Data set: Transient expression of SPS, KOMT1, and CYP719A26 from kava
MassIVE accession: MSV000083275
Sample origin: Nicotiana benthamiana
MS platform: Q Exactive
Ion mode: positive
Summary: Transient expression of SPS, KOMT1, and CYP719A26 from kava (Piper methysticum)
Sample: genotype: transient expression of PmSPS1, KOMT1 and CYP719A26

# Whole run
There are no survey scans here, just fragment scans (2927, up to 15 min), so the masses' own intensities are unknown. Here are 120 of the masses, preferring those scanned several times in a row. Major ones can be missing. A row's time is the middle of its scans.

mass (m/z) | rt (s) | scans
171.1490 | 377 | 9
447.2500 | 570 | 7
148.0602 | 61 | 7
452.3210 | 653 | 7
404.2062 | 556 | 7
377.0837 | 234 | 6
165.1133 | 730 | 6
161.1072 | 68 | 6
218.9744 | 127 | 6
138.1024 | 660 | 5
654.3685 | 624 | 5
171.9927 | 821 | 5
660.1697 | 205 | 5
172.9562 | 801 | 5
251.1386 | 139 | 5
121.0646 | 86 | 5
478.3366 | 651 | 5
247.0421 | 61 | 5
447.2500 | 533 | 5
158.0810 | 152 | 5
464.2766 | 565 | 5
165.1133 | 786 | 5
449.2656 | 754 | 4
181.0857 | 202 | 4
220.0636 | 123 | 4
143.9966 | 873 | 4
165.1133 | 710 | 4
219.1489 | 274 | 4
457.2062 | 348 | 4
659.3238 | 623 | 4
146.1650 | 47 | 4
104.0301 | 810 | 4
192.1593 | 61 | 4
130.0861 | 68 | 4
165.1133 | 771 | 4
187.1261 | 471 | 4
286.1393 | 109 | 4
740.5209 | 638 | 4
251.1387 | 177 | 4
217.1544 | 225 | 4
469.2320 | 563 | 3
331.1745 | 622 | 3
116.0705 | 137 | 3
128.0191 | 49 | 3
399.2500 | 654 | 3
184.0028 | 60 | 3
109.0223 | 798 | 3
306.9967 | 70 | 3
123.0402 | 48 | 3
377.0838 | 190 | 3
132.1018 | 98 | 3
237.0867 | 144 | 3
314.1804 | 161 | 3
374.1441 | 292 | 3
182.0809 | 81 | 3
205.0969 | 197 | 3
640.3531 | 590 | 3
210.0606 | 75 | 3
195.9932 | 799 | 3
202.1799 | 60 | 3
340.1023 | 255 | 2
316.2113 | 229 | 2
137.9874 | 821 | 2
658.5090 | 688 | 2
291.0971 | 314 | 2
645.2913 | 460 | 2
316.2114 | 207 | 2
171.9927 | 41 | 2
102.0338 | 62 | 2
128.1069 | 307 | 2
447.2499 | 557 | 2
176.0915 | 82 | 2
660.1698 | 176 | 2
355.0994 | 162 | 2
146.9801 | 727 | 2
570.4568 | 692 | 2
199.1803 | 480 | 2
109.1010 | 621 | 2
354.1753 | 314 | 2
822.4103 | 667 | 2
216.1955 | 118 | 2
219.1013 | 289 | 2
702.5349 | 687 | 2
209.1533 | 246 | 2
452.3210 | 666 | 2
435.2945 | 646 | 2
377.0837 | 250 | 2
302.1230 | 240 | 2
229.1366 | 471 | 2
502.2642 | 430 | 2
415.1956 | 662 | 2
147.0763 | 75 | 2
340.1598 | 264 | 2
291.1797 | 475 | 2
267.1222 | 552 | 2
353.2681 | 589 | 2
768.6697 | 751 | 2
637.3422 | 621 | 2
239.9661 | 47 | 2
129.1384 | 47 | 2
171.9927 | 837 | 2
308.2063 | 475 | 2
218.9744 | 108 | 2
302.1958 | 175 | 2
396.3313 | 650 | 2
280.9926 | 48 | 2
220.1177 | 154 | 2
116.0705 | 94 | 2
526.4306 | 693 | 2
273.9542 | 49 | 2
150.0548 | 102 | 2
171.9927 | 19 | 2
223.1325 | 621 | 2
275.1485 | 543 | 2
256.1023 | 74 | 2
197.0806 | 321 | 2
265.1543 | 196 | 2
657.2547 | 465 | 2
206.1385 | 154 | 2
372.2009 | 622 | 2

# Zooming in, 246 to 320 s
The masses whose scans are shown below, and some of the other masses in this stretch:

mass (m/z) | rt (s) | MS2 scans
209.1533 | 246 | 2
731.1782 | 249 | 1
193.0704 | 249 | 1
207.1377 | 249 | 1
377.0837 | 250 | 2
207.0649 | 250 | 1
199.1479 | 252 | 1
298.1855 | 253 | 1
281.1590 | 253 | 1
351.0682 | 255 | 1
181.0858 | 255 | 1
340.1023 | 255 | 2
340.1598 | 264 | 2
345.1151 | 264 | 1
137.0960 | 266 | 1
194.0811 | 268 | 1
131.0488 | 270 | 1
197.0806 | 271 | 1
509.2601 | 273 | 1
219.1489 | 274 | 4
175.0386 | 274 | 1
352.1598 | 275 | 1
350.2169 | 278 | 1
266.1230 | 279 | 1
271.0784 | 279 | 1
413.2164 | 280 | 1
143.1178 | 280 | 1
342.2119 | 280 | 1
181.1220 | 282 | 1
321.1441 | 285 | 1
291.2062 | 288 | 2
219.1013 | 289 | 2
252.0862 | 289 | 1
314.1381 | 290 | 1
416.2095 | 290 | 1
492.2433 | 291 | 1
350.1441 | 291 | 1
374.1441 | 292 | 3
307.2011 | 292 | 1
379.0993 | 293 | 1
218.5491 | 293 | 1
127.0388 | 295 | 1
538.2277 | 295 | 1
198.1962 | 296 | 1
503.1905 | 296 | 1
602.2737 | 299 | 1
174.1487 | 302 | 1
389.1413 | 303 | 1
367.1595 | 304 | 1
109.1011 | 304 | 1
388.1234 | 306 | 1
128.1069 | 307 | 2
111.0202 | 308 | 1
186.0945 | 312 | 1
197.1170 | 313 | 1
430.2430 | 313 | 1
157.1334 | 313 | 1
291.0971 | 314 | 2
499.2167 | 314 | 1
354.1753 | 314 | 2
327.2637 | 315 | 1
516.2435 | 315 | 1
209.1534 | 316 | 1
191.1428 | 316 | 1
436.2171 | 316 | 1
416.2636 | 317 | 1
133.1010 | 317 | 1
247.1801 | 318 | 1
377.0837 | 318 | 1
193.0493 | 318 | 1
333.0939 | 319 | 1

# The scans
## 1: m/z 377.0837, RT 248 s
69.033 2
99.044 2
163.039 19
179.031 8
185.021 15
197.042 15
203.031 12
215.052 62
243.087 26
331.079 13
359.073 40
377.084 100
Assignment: Composition C16H18NaO9+; not identified further. Estimated probability 1.00. Likely class: Organooxygen compounds. May be an in-source fragment.
Annotated peaks: m/z 377.084 precursor; m/z 359.073 C16H16NaO8+; m/z 331.079 C15H16NaO7+; m/z 215.052 C7H12NaO6+; m/z 203.031 C9H8NaO4+; m/z 197.042 C7H10NaO5+; m/z 185.021 C9H6NaO3+; m/z 179.031 C7H8NaO4+; m/z 163.039 C9H7O3+

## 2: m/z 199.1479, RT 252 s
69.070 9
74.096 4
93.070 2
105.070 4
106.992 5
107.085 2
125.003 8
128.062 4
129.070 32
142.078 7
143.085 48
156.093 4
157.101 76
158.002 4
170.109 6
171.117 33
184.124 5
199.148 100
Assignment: Composition C15H19+; not identified further. Estimated probability 1.00.
Annotated peaks: m/z 199.148 precursor; m/z 171.117 C13H15+; m/z 157.101 C12H13+; m/z 143.085 C11H11+; m/z 129.070 C10H9+; m/z 105.070 C8H9+; m/z 69.070 C5H9+

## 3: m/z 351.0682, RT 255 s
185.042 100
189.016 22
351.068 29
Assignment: Likely formula C14H16O9 ([M+Na]+, ion C14H16NaO9+). Estimated probability 0.99. Likely class: Organooxygen compounds.
Annotated peaks: m/z 351.068 precursor; m/z 189.016 C8H6NaO4+; m/z 185.042 C6H10NaO5+

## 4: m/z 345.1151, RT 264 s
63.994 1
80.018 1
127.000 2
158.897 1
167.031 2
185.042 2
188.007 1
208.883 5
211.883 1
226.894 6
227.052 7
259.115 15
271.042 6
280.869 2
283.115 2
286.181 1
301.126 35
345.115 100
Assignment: Likely formula C13H22O9 ([M+Na]+, ion C13H22NaO9+). Estimated probability 0.94.
Possible structures for C13H22O9 [M+Na]+ (probability): CCCCOC1OC(COC(=O)CC(=O)O)C(O)C(O)C1O (in silico): 16%; CC(C)COC1OC(COC(=O)CC(=O)O)C(O)C(O)C1O (in silico): 4%; CCC(C)OC1OC(COC(=O)CC(=O)O)C(O)C(O)C1O (in silico): 3%; not listed: 77%
Annotated peaks: m/z 345.115 precursor; m/z 301.126 C12H22NaO7+; m/z 283.115 C12H20NaO6+; m/z 271.042 C9H12NaO8+; m/z 259.115 C10H20NaO6+; m/z 227.052 C8H12NaO6+; m/z 185.042 C6H10NaO5+; m/z 167.031 C6H8NaO4+; m/z 127.000 C3H4NaO4+

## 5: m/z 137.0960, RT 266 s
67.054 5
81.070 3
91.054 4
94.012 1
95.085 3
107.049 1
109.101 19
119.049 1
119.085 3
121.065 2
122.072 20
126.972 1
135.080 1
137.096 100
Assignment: Composition C9H13O+; not identified further. Estimated probability 1.00.
Annotated peaks: m/z 137.096 precursor; m/z 122.072 C8H10O+•; m/z 121.065 C8H9O+; m/z 119.085 C9H11+; m/z 109.101 C8H13+; m/z 95.085 C7H11+; m/z 91.054 C7H7+; m/z 81.070 C6H9+; m/z 67.054 C5H7+

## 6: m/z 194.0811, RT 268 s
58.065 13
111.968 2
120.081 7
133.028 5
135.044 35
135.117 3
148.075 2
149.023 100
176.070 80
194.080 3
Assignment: Likely formula C10H11NO3 ([M+H]+, ion C10H12NO3+). Estimated probability 0.90.
Possible structures for C10H11NO3 [M+H]+ (probability): 2-(dimethylcarbamoyl)benzoic acid, CN(C)C(=O)c1ccccc1C(=O)O: 10%; 2-(ethylcarbamoyl)benzoic acid, CCNC(=O)c1ccccc1C(=O)O (in silico): 7%; not listed: 83%
Annotated peaks: m/z 194.080 precursor; m/z 176.070 C10H10NO2+; m/z 149.023 C8H5O3+; m/z 135.044 C8H7O2+; m/z 133.028 C8H5O2+; m/z 120.081 C8H10N+; m/z 58.065 C3H8N+

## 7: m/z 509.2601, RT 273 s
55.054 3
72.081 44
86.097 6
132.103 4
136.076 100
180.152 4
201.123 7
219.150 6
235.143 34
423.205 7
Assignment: Likely formula C24H36N4O8 ([M+H]+, ion C24H37N4O8+). Estimated probability 0.96. Likely class: Polypeptides.
Possible structures for C24H36N4O8 [M+H]+ (probability): CC(C)C(NC(=O)C(N)Cc1ccc(O)cc1)C(=O)NC(C(=O)NC(CCC(=O)O)C(=O)O)C(C)C (in silico): 8%; CC(C)C(N)C(=O)NC(Cc1ccc(O)cc1)C(=O)NC(C(=O)NC(CCC(=O)O)C(=O)O)C(C)C (in silico): 4%; not listed: 88%
Annotated peaks: m/z 235.143 C13H19N2O2+; m/z 219.150 C13H19N2O+; m/z 201.123 C9H17N2O3+; m/z 136.076 C8H10NO+; m/z 86.097 C5H12N+; m/z 72.081 C4H10N+

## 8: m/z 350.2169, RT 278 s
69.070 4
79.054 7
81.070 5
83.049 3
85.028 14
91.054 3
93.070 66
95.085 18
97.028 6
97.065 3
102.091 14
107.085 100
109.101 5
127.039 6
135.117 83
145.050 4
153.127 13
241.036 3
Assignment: Composition C16H32NO7+; not identified further. Estimated probability 1.00. Likely class: Prenol lipids.
Annotated peaks: m/z 153.127 C10H17O+; m/z 145.050 C6H9O4+; m/z 135.117 C10H15+; m/z 127.039 C6H7O3+; m/z 109.101 C8H13+; m/z 107.085 C8H11+; m/z 97.028 C5H5O2+; m/z 95.085 C7H11+; m/z 93.070 C7H9+; m/z 85.028 C4H5O2+; m/z 81.070 C6H9+; m/z 79.054 C6H7+

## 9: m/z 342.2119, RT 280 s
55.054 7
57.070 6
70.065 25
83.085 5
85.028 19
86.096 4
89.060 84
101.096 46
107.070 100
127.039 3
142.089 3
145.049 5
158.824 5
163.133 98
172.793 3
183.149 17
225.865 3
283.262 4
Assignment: Composition C14H32NO8+; not identified further. Estimated probability 1.00. Likely class: Organooxygen compounds.
Annotated peaks: m/z 163.133 C8H19O3+; m/z 145.049 C6H9O4+; m/z 107.070 C4H11O3+; m/z 101.096 C6H13O+; m/z 89.060 C4H9O2+; m/z 85.028 C4H5O2+; m/z 83.085 C6H11+; m/z 57.070 C4H9+; m/z 55.054 C4H7+

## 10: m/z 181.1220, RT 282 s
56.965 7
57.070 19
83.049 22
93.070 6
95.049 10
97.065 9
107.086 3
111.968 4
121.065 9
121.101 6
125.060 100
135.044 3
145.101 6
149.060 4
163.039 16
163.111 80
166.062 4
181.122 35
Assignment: Likely formula C11H16O2 ([M+H]+, ion C11H17O2+). Estimated probability 0.93.
Possible structures for C11H16O2 [M+H]+ (probability): 3-methyl-1-(7-oxabicyclo[2.2.1]heptan-2-yl)but-2-en-1-one, CC(C)=CC(=O)C1CC2CCC1O2: 10%; 2,2-dimethyl-5,6,7,8-tetrahydro-3H-chromen-4-one, CC1(C)CC(=O)C2=C(CCCC2)O1: 6%; CC(C)=CC(=O)CC1CCCC1=O (in silico): 3%; not listed: 81%
Annotated peaks: m/z 181.122 precursor; m/z 163.111 C11H15O+; m/z 145.101 C11H13+; m/z 125.060 C7H9O2+; m/z 121.101 C9H13+; m/z 121.065 C8H9O+; m/z 97.065 C6H9O+; m/z 95.049 C6H7O+; m/z 93.070 C7H9+; m/z 83.049 C5H7O+; m/z 57.070 C4H9+

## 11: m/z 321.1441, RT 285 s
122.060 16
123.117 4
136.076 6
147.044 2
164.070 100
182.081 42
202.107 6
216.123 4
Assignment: Composition C16H21N2O5+; not identified further. Estimated probability 0.98.
Annotated peaks: m/z 216.123 C10H18NO4+; m/z 202.107 C9H16NO4+; m/z 182.081 C9H12NO3+; m/z 164.070 C9H10NO2+; m/z 136.076 C8H10NO+; m/z 123.117 C9H15+; m/z 122.060 C7H8NO+

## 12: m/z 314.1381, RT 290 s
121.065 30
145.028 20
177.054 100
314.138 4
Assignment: Composition C18H20NO4+; not identified further. Estimated probability 1.00.
Annotated peaks: m/z 314.138 precursor; m/z 177.054 C10H9O3+; m/z 145.028 C9H5O2+; m/z 121.065 C8H9O+

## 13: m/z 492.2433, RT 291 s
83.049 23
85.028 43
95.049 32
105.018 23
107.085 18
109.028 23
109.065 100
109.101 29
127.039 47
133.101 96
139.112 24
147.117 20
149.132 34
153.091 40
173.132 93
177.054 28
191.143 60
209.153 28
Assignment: Likely formula C22H34O11 ([M+NH4]+, ion C22H38NO11+). Estimated probability 0.99.
Annotated peaks: m/z 209.153 C13H21O2+; m/z 191.143 C13H19O+; m/z 177.054 C10H9O3+; m/z 173.132 C13H17+; m/z 153.091 C9H13O2+; m/z 149.132 C11H17+; m/z 147.117 C11H15+; m/z 139.112 C9H15O+; m/z 133.101 C10H13+; m/z 127.039 C6H7O3+; m/z 109.101 C8H13+; m/z 109.065 C7H9O+; m/z 109.028 C6H5O2+; m/z 107.085 C8H11+; m/z 105.018 C3H5O4+; m/z 95.049 C6H7O+; m/z 85.028 C4H5O2+; m/z 83.049 C5H7O+

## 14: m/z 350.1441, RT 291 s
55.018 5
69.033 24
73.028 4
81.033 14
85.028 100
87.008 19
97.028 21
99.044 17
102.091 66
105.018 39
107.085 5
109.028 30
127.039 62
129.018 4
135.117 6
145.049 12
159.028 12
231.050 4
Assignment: Composition C14H24NO9+; not identified further. Estimated probability 0.97.
Annotated peaks: m/z 159.028 C6H7O5+; m/z 145.049 C6H9O4+; m/z 135.117 C10H15+; m/z 129.018 C5H5O4+; m/z 127.039 C6H7O3+; m/z 109.028 C6H5O2+; m/z 107.085 C8H11+; m/z 105.018 C3H5O4+; m/z 99.044 C5H7O2+; m/z 97.028 C5H5O2+; m/z 87.008 C3H3O3+; m/z 85.028 C4H5O2+; m/z 81.033 C5H5O+; m/z 69.033 C4H5O+; m/z 55.018 C3H3O+

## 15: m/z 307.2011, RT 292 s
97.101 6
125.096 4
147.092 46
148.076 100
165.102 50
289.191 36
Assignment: Likely formula C17H26N2O3 ([M+H]+, ion C17H27N2O3+). Estimated probability 0.96. Likely class: Organooxygen compounds.
Annotated peaks: m/z 289.191 C17H25N2O2+; m/z 165.102 C9H13N2O+; m/z 148.076 C9H10NO+; m/z 147.092 C9H11N2+; m/z 97.101 C7H13+

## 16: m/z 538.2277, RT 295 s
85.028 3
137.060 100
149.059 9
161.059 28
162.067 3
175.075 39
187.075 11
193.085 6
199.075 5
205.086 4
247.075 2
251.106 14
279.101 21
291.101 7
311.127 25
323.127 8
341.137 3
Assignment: Neutral formula C26H32O11 ([M+NH4]+); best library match Dehydrodiconiferyl alcohol 4-O-beta-D-glucopyranoside, SMILES O(c1ccc(C2Oc3c(OC)cc(C=CCO)cc3C2CO)cc1OC)C1OC(CO)C(O)C(O)C1O. Stereochemistry is not determined. (Phenylpropanoids and polyketides / 2-arylbenzofuran flavonoids).
Annotated peaks: m/z 341.137 C20H21O5+; m/z 311.127 C19H19O4+; m/z 291.101 C19H15O3+; m/z 279.101 C18H15O3+; m/z 251.106 C17H15O2+; m/z 247.075 C17H11O2+; m/z 205.086 C12H13O3+; m/z 199.075 C13H11O2+; m/z 193.085 C11H13O3+; m/z 187.075 C12H11O2+; m/z 175.075 C11H11O2+; m/z 161.059 C10H9O2+; m/z 149.059 C9H9O2+; m/z 137.060 C8H9O2+; m/z 85.028 C4H5O2+

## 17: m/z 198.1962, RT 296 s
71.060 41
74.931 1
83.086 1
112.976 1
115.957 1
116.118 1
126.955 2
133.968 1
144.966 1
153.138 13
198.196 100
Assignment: Likely formula C11H23N3 ([M+H]+, ion C11H24N3+). Estimated probability 0.91.
Possible structures for C11H23N3 [M+H]+ (probability): 2-cyclohexyl-1,1,3,3-tetramethylguanidine, CN(C)C(=NC1CCCCC1)N(C)C: 43%; not listed: 57%
Annotated peaks: m/z 198.196 precursor; m/z 153.138 C9H17N2+; m/z 71.060 C3H7N2+

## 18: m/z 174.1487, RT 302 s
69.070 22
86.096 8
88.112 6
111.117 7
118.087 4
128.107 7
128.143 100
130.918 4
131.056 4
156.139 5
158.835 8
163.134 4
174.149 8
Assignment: Likely formula C9H19NO2 ([M+H]+, ion C9H20NO2+). Estimated probability 0.96. Likely class: Carboxylic acids and derivatives.
Possible structures for C9H19NO2 [M+H]+ (probability): 2-Amino-7-methyloctanoic acid, CC(C)CCCCC(N)C(=O)O: 7%; 2-Aminononanoic acid, CCCCCCCC(N)C(=O)O: 6%; not listed: 87%
Annotated peaks: m/z 174.149 precursor; m/z 156.139 C9H18NO+; m/z 128.143 C8H18N+; m/z 128.107 C7H14NO+; m/z 111.117 C8H15+; m/z 88.112 C5H14N+; m/z 86.096 C5H12N+; m/z 69.070 C5H9+

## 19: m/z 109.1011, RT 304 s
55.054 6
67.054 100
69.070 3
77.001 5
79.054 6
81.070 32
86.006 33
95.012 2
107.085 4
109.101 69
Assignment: Tentative composition C8H13+. May be an in-source fragment. Estimated probability 0.63.
Annotated peaks: m/z 109.101 precursor; m/z 81.070 C6H9+; m/z 79.054 C6H7+; m/z 67.054 C5H7+; m/z 55.054 C4H7+

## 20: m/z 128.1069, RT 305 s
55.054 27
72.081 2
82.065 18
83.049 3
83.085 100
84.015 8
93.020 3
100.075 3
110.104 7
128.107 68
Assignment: Composition C7H14NO+; not identified further. Estimated probability 1.00.
Possible structures for C7H13NO [M+H]+ (probability): N-Cyclohexylformamide, O=CNC1CCCCC1: 38%; Cyclohexanecarboxamide, NC(=O)C1CCCCC1: 6%; not listed: 56%
Annotated peaks: m/z 128.107 precursor; m/z 83.085 C6H11+; m/z 82.065 C5H8N+; m/z 55.054 C4H7+

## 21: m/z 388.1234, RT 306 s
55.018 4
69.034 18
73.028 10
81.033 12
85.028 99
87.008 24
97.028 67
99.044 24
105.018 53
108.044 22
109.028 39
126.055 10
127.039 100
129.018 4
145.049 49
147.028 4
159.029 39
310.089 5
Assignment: Composition C16H22NO10+; not identified further. Estimated probability 0.92.
Annotated peaks: m/z 159.029 C6H7O5+; m/z 147.028 C5H7O5+; m/z 145.049 C6H9O4+; m/z 129.018 C5H5O4+; m/z 127.039 C6H7O3+; m/z 109.028 C6H5O2+; m/z 105.018 C3H5O4+; m/z 99.044 C5H7O2+; m/z 97.028 C5H5O2+; m/z 87.008 C3H3O3+; m/z 85.028 C4H5O2+; m/z 81.033 C5H5O+; m/z 73.028 C3H5O2+; m/z 69.034 C4H5O+

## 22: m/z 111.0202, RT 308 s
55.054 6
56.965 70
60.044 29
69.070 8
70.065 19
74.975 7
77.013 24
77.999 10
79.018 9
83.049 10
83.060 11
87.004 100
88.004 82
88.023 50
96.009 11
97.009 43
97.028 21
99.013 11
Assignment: Not annotated.

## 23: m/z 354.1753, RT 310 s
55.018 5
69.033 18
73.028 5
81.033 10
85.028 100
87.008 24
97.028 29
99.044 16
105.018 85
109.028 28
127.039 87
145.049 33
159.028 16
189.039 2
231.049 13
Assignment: Likely formula C14H24O9 ([M+NH4]+, ion C14H28NO9+). Estimated probability 1.00. Likely class: Fatty Acyls.
Possible structures for C14H24O9 [M+NH4]+ (probability): CC(C)CCOC1OC(COC(=O)CC(=O)O)C(O)C(O)C1O (in silico): 7%; CCCCCOC1OC(COC(=O)CC(=O)O)C(O)C(O)C1O (in silico): 5%; not listed: 88%
Annotated peaks: m/z 159.028 C6H7O5+; m/z 145.049 C6H9O4+; m/z 127.039 C6H7O3+; m/z 109.028 C6H5O2+; m/z 105.018 C3H5O4+; m/z 99.044 C5H7O2+; m/z 97.028 C5H5O2+; m/z 87.008 C3H3O3+; m/z 85.028 C4H5O2+; m/z 81.033 C5H5O+; m/z 73.028 C3H5O2+; m/z 69.033 C4H5O+; m/z 55.018 C3H3O+

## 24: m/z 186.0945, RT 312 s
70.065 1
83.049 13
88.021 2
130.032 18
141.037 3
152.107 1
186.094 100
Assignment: Likely formula C9H15NOS ([M+H]+, ion C9H16NOS+). Estimated probability 0.99.
Possible structures for C9H15NOS [M+H]+ (probability): CN(C)C1=CC(=O)CC(C)(C)S1 (in silico): 13%; not listed: 87%
Annotated peaks: m/z 186.094 precursor; m/z 141.037 C7H9OS+; m/z 130.032 C5H8NOS+; m/z 88.021 C3H6NS+; m/z 83.049 C5H7O+; m/z 70.065 C4H8N+

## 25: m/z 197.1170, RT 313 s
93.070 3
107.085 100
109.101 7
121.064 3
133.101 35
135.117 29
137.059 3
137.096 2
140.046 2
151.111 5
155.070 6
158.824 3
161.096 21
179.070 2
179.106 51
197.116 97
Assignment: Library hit: Loliolide; C11H16O3; [M+H]+; CC1(C)CC(O)CC2(C)OC(=O)C=C12. (Benzofurans).
Annotated peaks: m/z 197.116 precursor; m/z 179.106 C11H15O2+; m/z 161.096 C11H13O+; m/z 151.111 C10H15O+; m/z 137.096 C9H13O+; m/z 137.059 C8H9O2+; m/z 135.117 C10H15+; m/z 133.101 C10H13+; m/z 121.064 C8H9O+; m/z 109.101 C8H13+; m/z 107.085 C8H11+; m/z 93.070 C7H9+

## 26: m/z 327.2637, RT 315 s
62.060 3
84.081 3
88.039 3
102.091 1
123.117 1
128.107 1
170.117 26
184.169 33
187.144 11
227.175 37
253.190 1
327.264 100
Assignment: Likely formula C18H34N2O3 ([M+H]+, ion C18H35N2O3+). Estimated probability 0.84.
Annotated peaks: m/z 327.264 precursor; m/z 227.175 C12H23N2O2+; m/z 187.144 C9H19N2O2+; m/z 184.169 C11H22NO+; m/z 170.117 C9H16NO2+; m/z 88.039 C3H6NO2+; m/z 84.081 C5H10N+; m/z 62.060 C2H8NO+

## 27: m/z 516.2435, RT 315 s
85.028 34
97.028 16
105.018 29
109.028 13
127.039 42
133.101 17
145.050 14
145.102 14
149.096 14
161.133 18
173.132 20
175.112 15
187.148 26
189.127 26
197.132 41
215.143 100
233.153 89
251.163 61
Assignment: Likely formula C24H34O11 ([M+NH4]+, ion C24H38NO11+). Estimated probability 0.99.
Annotated peaks: m/z 251.163 C15H23O3+; m/z 233.153 C15H21O2+; m/z 215.143 C15H19O+; m/z 197.132 C15H17+; m/z 189.127 C13H17O+; m/z 187.148 C14H19+; m/z 175.112 C12H15O+; m/z 173.132 C13H17+; m/z 161.133 C12H17+; m/z 149.096 C10H13O+; m/z 145.102 C11H13+; m/z 145.050 C6H9O4+; m/z 133.101 C10H13+; m/z 127.039 C6H7O3+; m/z 109.028 C6H5O2+; m/z 105.018 C3H5O4+; m/z 97.028 C5H5O2+; m/z 85.028 C4H5O2+

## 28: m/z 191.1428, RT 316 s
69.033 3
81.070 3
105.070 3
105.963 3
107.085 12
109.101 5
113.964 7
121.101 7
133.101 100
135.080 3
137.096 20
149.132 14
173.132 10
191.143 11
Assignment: Composition C13H19O+; not identified further. Estimated probability 1.00.
Annotated peaks: m/z 191.143 precursor; m/z 173.132 C13H17+; m/z 149.132 C11H17+; m/z 137.096 C9H13O+; m/z 133.101 C10H13+; m/z 121.101 C9H13+; m/z 109.101 C8H13+; m/z 107.085 C8H11+

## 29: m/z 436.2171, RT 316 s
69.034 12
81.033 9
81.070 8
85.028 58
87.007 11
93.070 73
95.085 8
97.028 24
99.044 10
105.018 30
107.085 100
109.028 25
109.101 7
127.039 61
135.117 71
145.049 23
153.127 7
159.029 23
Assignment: Level 3: related to the [M+NH4]+ ion of 2-[(2E)-4-hydroxy-3,7-dimethylocta-2,6-dienoxy]-6-(hydroxymethyl)oxane-3,4,5-triol, CC(C)=CCC(O)C(C)=CCOC1OC(CO)C(O)C(O)C1O, with +C3H2O3 (+86.0004 Da). (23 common, 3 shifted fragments) Formula C19H30O10, [M+NH4]+. The scaffold is a hypothesis.
Annotated peaks: m/z 159.029 C6H7O5+; m/z 153.127 C10H17O+; m/z 145.049 C6H9O4+; m/z 135.117 C10H15+; m/z 127.039 C6H7O3+; m/z 109.101 C8H13+; m/z 109.028 C6H5O2+; m/z 107.085 C8H11+; m/z 97.028 C5H5O2+; m/z 95.085 C7H11+; m/z 93.070 C7H9+; m/z 85.028 C4H5O2+; m/z 81.070 C6H9+; m/z 81.033 C5H5O+; m/z 69.034 C4H5O+

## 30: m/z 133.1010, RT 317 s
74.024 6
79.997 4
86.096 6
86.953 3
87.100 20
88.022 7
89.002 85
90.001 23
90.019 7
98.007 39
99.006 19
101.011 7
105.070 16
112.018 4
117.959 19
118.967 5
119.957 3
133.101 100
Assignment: Composition C10H13+; not identified further. May be an in-source fragment. Much of the strong signal is not assigned to this ion.

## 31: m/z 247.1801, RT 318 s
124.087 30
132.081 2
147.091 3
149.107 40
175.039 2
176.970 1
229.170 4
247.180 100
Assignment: Likely formula C15H22N2O ([M+H]+, ion C15H23N2O+). Estimated probability 1.00. Likely class: Pyridines and derivatives.
Possible structures for C15H22N2O [M+H]+ (probability): CCCCCC(=O)N1CCCC1c1cccnc1: 44%; CC(C)CCC(=O)N1CCCC1c1cccnc1 (in silico): 5%; not listed: 51%
Annotated peaks: m/z 247.180 precursor; m/z 229.170 C15H21N2+; m/z 149.107 C9H13N2+; m/z 147.091 C9H11N2+; m/z 132.081 C9H10N+

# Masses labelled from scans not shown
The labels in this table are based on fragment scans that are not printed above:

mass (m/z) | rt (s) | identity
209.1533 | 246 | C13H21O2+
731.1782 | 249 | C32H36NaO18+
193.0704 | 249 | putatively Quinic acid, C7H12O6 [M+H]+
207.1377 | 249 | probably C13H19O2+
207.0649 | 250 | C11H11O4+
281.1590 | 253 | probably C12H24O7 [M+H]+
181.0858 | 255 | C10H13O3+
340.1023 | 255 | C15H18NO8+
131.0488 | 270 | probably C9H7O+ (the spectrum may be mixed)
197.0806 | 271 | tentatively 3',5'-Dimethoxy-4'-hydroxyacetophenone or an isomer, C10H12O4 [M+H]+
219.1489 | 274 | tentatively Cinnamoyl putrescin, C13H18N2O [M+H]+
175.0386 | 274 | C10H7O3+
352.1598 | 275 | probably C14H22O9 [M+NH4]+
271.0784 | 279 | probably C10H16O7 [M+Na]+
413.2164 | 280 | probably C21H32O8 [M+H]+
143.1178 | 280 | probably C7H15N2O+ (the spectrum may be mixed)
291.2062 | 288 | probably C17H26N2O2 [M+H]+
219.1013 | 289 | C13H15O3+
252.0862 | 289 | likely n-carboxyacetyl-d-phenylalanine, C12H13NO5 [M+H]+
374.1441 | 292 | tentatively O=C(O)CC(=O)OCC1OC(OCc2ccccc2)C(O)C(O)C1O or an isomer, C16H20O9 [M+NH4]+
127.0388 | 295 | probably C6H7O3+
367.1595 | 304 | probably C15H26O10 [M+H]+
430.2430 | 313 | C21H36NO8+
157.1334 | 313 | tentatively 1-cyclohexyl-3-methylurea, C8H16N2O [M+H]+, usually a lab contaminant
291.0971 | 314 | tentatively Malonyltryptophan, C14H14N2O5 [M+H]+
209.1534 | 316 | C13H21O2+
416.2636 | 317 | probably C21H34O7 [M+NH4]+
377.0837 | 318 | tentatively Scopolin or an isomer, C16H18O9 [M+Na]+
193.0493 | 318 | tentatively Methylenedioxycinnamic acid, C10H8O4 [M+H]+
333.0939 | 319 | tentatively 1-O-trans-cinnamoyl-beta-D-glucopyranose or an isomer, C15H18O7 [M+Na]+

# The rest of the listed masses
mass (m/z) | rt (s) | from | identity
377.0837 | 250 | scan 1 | C16H18NaO9+
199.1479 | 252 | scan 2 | C15H19+
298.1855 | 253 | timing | probably [M+NH4]+ of the molecule that gives 281.1590 (C12H24O7)
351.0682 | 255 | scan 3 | probably C14H16O9 [M+Na]+
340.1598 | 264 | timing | probably [M+NH4]+ of the molecule that gives 345.1151 (C13H22O9)
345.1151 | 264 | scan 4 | probably C13H22O9 [M+Na]+
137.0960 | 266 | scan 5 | C9H13O+
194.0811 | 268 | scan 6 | probably C10H11NO3 [M+H]+
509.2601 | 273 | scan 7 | probably C24H36N4O8 [M+H]+
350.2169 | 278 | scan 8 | C16H32NO7+
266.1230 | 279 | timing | probably [M+NH4]+ of the molecule that gives 271.0784 (C10H16O7)
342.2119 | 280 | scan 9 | C14H32NO8+
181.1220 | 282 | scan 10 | probably C11H16O2 [M+H]+
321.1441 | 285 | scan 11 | C16H21N2O5+
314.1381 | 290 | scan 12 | C18H20NO4+
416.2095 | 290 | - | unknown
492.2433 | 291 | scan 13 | probably C22H34O11 [M+NH4]+
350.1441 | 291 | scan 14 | C14H24NO9+
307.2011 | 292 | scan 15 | probably C17H26N2O3 [M+H]+
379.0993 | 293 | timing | probably [M+Na]+ of the molecule that gives 374.1441 (tentatively O=C(O)CC(=O)OCC1OC(OCc2ccccc2)C(O)C(O)C1O or an isomer)
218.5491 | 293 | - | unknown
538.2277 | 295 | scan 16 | putatively Dehydrodiconiferyl alcohol 4-O-beta-D-glucopyranoside or an isomer, C26H32O11 [M+NH4]+
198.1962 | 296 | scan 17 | probably C11H23N3 [M+H]+
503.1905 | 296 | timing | probably [M+H-H2O]+ of the molecule that gives 538.2277 (C26H32O11)
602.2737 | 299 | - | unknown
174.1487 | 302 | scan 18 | probably C9H19NO2 [M+H]+
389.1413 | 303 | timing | probably [M+Na]+ of the molecule that gives 367.1595 (C15H26O10)
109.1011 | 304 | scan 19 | tentatively C8H13+
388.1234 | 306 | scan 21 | C16H22NO10+
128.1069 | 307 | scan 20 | C7H14NO+
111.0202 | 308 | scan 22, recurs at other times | unknown (perhaps background, or a peak's tail)
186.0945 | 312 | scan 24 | probably C9H15NOS [M+H]+
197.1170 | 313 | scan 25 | putatively Loliolide, C11H16O3 [M+H]+
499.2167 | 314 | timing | probably [M+H]+ of the molecule that gives 516.2435 (C24H34O11)
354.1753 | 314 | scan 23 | probably C14H24O9 [M+NH4]+
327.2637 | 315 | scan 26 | probably C18H34N2O3 [M+H]+
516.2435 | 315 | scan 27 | probably C24H34O11 [M+NH4]+
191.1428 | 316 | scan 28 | C13H19O+
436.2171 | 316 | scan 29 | probably C19H30O10 [M+NH4]+
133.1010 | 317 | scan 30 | probably C10H13+ (the spectrum may be mixed)
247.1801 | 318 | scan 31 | probably C15H22N2O [M+H]+

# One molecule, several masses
- At 253 s, 2 masses probably come from one molecule, C12H24O7: 281.1590 [M+H]+ and 298.1855 [M+NH4]+.
- At 264 s, 2 masses probably come from one molecule, C13H22O9: 345.1151 [M+Na]+ and 340.1598 [M+NH4]+.
- At 279 s, 2 masses probably come from one molecule, C10H16O7: 271.0784 [M+Na]+ and 266.1230 [M+NH4]+.
- At 292 s, 2 masses probably come from one molecule, tentatively O=C(O)CC(=O)OCC1OC(OCc2ccccc2)C(O)C(O)C1O or an isomer (C16H20O9): 374.1441 [M+NH4]+ and 379.0993 [M+Na]+.
- At 295 s, 2 masses probably come from one molecule, putatively Dehydrodiconiferyl alcohol 4-O-beta-D-glucopyranoside or an isomer (C26H32O11): 538.2277 [M+NH4]+ and 503.1905 [M+H-H2O]+.
- At 304 s, 2 masses probably come from one molecule, C15H26O10: 367.1595 [M+H]+ and 389.1413 [M+Na]+.
- At 315 s, 2 masses probably come from one molecule, C24H34O11: 516.2435 [M+NH4]+ and 499.2167 [M+H]+.